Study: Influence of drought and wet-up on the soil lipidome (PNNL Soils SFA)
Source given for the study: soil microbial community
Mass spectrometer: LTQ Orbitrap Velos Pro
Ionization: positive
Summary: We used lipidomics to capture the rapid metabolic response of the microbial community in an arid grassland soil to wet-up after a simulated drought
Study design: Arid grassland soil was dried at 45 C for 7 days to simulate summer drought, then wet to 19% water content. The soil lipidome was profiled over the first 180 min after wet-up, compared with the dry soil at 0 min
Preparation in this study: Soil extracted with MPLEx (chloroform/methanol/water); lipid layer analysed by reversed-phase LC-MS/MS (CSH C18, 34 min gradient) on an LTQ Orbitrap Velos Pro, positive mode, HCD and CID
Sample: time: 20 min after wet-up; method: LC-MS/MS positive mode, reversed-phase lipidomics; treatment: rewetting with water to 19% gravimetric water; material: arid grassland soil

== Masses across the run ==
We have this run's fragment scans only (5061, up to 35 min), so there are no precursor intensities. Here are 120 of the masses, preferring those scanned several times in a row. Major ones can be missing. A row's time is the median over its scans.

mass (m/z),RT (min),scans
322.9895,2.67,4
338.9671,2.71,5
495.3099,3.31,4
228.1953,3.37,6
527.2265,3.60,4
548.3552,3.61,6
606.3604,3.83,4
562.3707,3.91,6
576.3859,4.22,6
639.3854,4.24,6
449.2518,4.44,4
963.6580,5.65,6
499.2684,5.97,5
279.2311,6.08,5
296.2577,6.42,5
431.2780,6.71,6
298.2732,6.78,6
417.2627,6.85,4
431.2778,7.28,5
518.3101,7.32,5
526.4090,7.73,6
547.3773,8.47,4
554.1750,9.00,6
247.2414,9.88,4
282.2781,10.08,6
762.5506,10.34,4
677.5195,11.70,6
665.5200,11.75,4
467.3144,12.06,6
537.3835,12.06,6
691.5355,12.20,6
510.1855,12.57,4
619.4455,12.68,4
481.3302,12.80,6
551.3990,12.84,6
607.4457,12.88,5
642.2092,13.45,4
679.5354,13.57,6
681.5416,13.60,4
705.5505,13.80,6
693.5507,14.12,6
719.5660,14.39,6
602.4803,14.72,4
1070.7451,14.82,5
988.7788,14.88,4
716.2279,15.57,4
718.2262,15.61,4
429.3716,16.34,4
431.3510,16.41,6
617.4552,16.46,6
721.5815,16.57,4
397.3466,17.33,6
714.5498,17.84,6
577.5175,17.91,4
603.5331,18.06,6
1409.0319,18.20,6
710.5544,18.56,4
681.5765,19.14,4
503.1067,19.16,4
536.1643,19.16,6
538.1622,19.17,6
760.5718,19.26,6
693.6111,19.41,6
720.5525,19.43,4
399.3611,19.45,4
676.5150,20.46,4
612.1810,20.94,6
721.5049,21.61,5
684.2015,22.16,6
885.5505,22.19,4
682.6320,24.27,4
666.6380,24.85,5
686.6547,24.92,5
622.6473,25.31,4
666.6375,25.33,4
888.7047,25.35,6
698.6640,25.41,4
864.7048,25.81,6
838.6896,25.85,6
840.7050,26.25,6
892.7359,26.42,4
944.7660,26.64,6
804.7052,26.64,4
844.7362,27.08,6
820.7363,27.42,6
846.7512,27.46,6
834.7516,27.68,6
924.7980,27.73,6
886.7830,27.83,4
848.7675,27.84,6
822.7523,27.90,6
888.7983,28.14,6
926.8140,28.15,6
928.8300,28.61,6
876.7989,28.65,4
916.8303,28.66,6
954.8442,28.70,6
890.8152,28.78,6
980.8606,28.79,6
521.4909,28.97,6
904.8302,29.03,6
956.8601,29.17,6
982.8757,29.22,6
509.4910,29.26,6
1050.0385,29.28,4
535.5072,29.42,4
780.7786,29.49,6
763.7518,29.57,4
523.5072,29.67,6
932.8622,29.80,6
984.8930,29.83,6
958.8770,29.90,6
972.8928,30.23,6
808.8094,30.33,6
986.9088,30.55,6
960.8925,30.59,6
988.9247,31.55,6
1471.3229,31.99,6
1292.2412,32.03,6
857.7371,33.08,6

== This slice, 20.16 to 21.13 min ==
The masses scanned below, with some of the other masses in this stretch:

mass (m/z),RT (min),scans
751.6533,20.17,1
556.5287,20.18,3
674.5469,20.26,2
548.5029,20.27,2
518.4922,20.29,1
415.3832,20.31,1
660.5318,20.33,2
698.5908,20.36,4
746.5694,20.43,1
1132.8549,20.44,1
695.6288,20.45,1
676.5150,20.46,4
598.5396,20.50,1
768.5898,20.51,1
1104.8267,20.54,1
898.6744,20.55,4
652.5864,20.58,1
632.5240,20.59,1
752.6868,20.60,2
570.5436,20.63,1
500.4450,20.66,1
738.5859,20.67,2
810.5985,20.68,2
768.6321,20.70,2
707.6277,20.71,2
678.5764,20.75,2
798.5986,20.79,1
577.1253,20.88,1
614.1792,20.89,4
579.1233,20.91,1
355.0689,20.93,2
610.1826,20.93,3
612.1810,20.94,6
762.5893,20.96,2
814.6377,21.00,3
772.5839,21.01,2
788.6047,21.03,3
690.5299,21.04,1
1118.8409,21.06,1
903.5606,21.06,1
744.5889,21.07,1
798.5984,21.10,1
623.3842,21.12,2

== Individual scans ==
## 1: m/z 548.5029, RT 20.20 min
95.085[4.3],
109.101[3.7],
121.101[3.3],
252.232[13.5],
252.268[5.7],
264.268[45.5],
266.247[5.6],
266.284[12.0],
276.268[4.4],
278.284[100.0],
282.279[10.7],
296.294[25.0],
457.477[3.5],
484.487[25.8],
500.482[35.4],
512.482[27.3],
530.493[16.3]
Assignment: [M+H]+ of Cer 35:3;O2, C35H65NO3 (rule-based lipid annotation).
Peak assignments: 95.085 = C7H11+; 252.232 = C16H30NO+; 252.268 = C17H34N+; 264.268 = C18H34N+; 266.247 = C17H32NO+; 266.284 = C18H36N+; 276.268 = C19H34N+; 278.284 = C19H36N+; 282.279 = C18H36NO+; 296.294 = C19H38NO+; 484.487 = C34H62N+ loss of CH2O2 + H2O; 500.482 = C34H62NO+ loss of CH4O2; 512.482 = C35H62NO+ loss of 2 H2O; 530.493 = C35H64NO2+ loss of H2O

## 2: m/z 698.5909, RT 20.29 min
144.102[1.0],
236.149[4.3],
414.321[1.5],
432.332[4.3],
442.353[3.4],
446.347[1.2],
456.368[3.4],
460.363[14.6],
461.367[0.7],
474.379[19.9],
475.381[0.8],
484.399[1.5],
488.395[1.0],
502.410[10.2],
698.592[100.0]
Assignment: Level 3: DGTS 31:0 | C41H79NO7 | [M+H]+.
Peak assignments: 144.102 = C7H14NO2+; 236.149 = C10H22NO5+; 414.321 = C23H44NO5+; 432.332 = C23H46NO6+; 442.353 = C25H48NO5+; 446.347 = C24H48NO6+; 456.368 = C26H50NO5+; 460.363 = C25H50NO6+; 474.379 = C26H52NO6+; 484.399 = C28H54NO5+; 488.395 = C27H54NO6+; 502.410 = C28H56NO6+; 698.592 = precursor

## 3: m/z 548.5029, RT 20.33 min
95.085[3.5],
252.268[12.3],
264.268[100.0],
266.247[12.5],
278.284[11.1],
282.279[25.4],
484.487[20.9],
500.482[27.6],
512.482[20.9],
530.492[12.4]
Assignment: ceramide; Cer 18:1;O2/17:2; C35H65NO3; [M+H]+.
Peak assignments: 252.268 = C17H34N+; 264.268 = C18H34N+; 266.247 = C17H32NO+; 278.284 = C19H36N+; 282.279 = C18H36NO+; 484.487 = C34H62N+ loss of CH2O2 + H2O; 500.482 = C34H62NO+ loss of CH4O2; 512.482 = C35H62NO+ loss of 2 H2O; 530.492 = C35H64NO2+ loss of H2O

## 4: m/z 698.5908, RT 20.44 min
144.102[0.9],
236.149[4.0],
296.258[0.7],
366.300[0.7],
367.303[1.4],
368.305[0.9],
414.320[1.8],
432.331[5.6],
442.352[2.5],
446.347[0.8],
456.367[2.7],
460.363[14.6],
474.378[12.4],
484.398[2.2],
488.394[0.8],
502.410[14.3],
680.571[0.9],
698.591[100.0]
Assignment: [M+H]+ of DGTS 31:0, C41H79NO7 (rule-based lipid annotation).
Peak assignments: 144.102 = C7H14NO2+; 236.149 = C10H22NO5+; 296.258 = C18H34NO2+; 366.300 = C22H40NO3+; 414.320 = C23H44NO5+; 432.331 = C23H46NO6+; 442.352 = C25H48NO5+; 446.347 = C24H48NO6+; 456.367 = C26H50NO5+; 460.363 = C25H50NO6+; 474.378 = C26H52NO6+; 484.398 = C28H54NO5+; 488.394 = C27H54NO6+; 502.410 = C28H56NO6+; 698.591 = precursor

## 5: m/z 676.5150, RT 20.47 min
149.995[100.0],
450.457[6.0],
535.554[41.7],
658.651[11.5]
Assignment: Reads as inorganic or metal-containing ion. This scan alone may not settle the call.

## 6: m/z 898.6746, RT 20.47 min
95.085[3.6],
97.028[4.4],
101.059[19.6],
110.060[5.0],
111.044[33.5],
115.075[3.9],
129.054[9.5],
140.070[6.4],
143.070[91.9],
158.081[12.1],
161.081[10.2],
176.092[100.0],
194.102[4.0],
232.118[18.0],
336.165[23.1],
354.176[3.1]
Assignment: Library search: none. No formula scored well. Low-mass fragments fit 161.081 C7H13O4+, 158.081 C7H12NO3+, 143.070 C7H11O3+, 140.070 C7H10NO2+, 129.054 C6H9O3+, 111.044 C6H7O2+, 101.059 C5H9O2+.

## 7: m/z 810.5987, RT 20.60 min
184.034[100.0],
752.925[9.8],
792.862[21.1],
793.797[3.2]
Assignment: Ion formula probably C46H85NO8P+.

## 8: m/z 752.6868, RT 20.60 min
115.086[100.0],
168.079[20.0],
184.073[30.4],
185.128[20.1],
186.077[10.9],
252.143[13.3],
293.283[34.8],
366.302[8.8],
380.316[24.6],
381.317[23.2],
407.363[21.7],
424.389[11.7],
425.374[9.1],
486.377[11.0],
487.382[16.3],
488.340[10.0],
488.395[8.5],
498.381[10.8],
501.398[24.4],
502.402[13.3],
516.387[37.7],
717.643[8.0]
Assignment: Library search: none. No formula scored well. Low-mass fragments fit 115.086 C5H11N2O+.

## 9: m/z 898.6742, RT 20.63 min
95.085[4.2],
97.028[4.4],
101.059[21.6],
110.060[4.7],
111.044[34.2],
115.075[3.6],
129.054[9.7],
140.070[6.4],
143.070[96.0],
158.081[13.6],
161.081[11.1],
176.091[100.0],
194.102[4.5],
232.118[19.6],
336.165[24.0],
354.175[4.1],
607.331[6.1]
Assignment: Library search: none. No formula scored well. Low-mass fragments fit 161.081 C7H13O4+, 158.081 C7H12NO3+, 143.070 C7H11O3+, 140.070 C7H10NO2+, 129.054 C6H9O3+, 111.044 C6H7O2+, 101.059 C5H9O2+.

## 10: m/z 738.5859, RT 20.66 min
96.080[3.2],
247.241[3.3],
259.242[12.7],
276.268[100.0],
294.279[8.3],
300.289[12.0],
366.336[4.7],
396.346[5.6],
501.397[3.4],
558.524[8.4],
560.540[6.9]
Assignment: Likely formula C43H79NO8 ([M+H]+, ion C43H80NO8+). Class: Sphingolipids.
Peak assignments: 259.242 = C19H31+; 276.268 = C19H34N+; 294.279 = C19H36NO+; 300.289 = C18H38NO2+; 366.336 = C23H44NO2+; 396.346 = C24H46NO3+; 558.524 = C37H68NO2+; 560.540 = C37H70NO2+

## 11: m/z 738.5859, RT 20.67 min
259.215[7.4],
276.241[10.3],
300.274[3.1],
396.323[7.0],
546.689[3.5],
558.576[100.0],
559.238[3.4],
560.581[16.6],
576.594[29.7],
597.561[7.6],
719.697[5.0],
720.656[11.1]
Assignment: Ion formula C43H80NO8+; adduct and structure open. This scan alone may not settle the call.

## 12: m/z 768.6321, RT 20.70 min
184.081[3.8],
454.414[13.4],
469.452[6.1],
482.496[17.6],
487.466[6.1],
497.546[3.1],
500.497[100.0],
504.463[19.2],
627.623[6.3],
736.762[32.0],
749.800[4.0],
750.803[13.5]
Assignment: Ion formula probably C45H86NO8+. This scan alone may not settle the call.

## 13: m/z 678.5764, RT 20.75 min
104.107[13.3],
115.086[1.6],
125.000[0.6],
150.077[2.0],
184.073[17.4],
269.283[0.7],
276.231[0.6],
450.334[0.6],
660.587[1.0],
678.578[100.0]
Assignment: Likely formula C38H80NO6P ([M+H]+, ion C38H81NO6P+). Class: Glycerophospholipids.
Peak assignments: 104.107 = C5H14NO+; 184.073 = C5H15NO4P+; 678.578 = precursor

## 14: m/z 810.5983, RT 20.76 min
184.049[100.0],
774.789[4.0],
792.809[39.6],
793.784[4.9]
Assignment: Ion formula C46H85NO8P+; adduct and structure open. Class: Glycerophospholipids.

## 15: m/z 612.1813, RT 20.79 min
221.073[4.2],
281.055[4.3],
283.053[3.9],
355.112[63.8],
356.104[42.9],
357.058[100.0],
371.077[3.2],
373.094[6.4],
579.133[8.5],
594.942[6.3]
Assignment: Reads as siloxane background ion. This scan alone may not settle the call.

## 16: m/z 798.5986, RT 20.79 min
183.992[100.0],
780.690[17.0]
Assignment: Ion formula probably C45H85NO8P+.
Peak assignments: 183.992 = C7H5O4P+•

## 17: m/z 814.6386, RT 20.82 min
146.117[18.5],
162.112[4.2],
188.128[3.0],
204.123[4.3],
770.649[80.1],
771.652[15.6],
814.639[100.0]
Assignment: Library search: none. No formula scored well. Mass differences fit CO2 to 770.649. Low-mass fragments fit 162.112 C7H16NO3+, 146.117 C7H16NO2+.

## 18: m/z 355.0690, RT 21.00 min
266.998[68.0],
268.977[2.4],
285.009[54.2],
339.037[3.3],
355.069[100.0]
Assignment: Reads as siloxane background ion.

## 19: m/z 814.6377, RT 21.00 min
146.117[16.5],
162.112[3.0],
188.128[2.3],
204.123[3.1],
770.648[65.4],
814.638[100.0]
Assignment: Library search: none. No formula scored well. Mass differences fit CO2 to 770.648. Low-mass fragments fit 146.117 C7H16NO2+.

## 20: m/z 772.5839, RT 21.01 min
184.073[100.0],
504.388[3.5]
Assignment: Likely formula C43H82NO8P ([M+H]+, ion C43H83NO8P+). Class: Glycerophospholipids.
Peak assignments: 184.073 = C5H15NO4P+

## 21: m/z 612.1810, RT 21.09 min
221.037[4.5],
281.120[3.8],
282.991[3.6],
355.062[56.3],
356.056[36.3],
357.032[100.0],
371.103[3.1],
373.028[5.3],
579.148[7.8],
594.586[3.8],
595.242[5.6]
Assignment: Reads as siloxane background ion. This scan alone may not settle the call.

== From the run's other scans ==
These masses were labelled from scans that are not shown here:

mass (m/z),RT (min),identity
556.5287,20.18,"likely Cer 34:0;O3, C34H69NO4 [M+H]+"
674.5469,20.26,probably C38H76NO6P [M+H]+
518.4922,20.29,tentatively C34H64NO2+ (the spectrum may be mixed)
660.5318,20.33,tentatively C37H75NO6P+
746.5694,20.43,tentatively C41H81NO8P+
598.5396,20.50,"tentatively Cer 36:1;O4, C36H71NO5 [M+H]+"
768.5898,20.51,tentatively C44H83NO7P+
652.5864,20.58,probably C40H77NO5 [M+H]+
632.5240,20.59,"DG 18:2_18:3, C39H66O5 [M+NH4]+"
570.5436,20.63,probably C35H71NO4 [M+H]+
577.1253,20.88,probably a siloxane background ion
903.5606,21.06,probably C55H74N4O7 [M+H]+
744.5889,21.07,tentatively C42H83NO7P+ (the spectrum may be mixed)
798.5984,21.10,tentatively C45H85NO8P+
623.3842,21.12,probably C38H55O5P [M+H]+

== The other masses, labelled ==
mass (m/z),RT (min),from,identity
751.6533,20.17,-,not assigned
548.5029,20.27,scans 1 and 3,"Cer 35:3;O2, C35H65NO3 [M+H]+"
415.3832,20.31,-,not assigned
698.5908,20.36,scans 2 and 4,"DGTS 31:0, C41H79NO7 [M+H]+"
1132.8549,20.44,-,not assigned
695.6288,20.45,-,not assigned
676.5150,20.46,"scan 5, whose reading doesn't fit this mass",not assigned
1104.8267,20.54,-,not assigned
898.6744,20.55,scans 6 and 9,not assigned
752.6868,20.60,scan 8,not assigned
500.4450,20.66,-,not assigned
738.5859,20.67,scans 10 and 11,probably C43H79NO8 [M+H]+
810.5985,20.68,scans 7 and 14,tentatively C46H85NO8P+
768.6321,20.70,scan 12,tentatively C45H86NO8+
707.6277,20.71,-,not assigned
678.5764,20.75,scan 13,probably C38H80NO6P [M+H]+
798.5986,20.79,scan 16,tentatively C45H85NO8P+
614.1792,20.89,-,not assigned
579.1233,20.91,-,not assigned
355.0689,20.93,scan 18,probably a siloxane background ion
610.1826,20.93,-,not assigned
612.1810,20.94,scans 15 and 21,probably a siloxane background ion
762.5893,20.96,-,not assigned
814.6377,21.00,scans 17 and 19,not assigned
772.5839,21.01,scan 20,probably C43H82NO8P [M+H]+
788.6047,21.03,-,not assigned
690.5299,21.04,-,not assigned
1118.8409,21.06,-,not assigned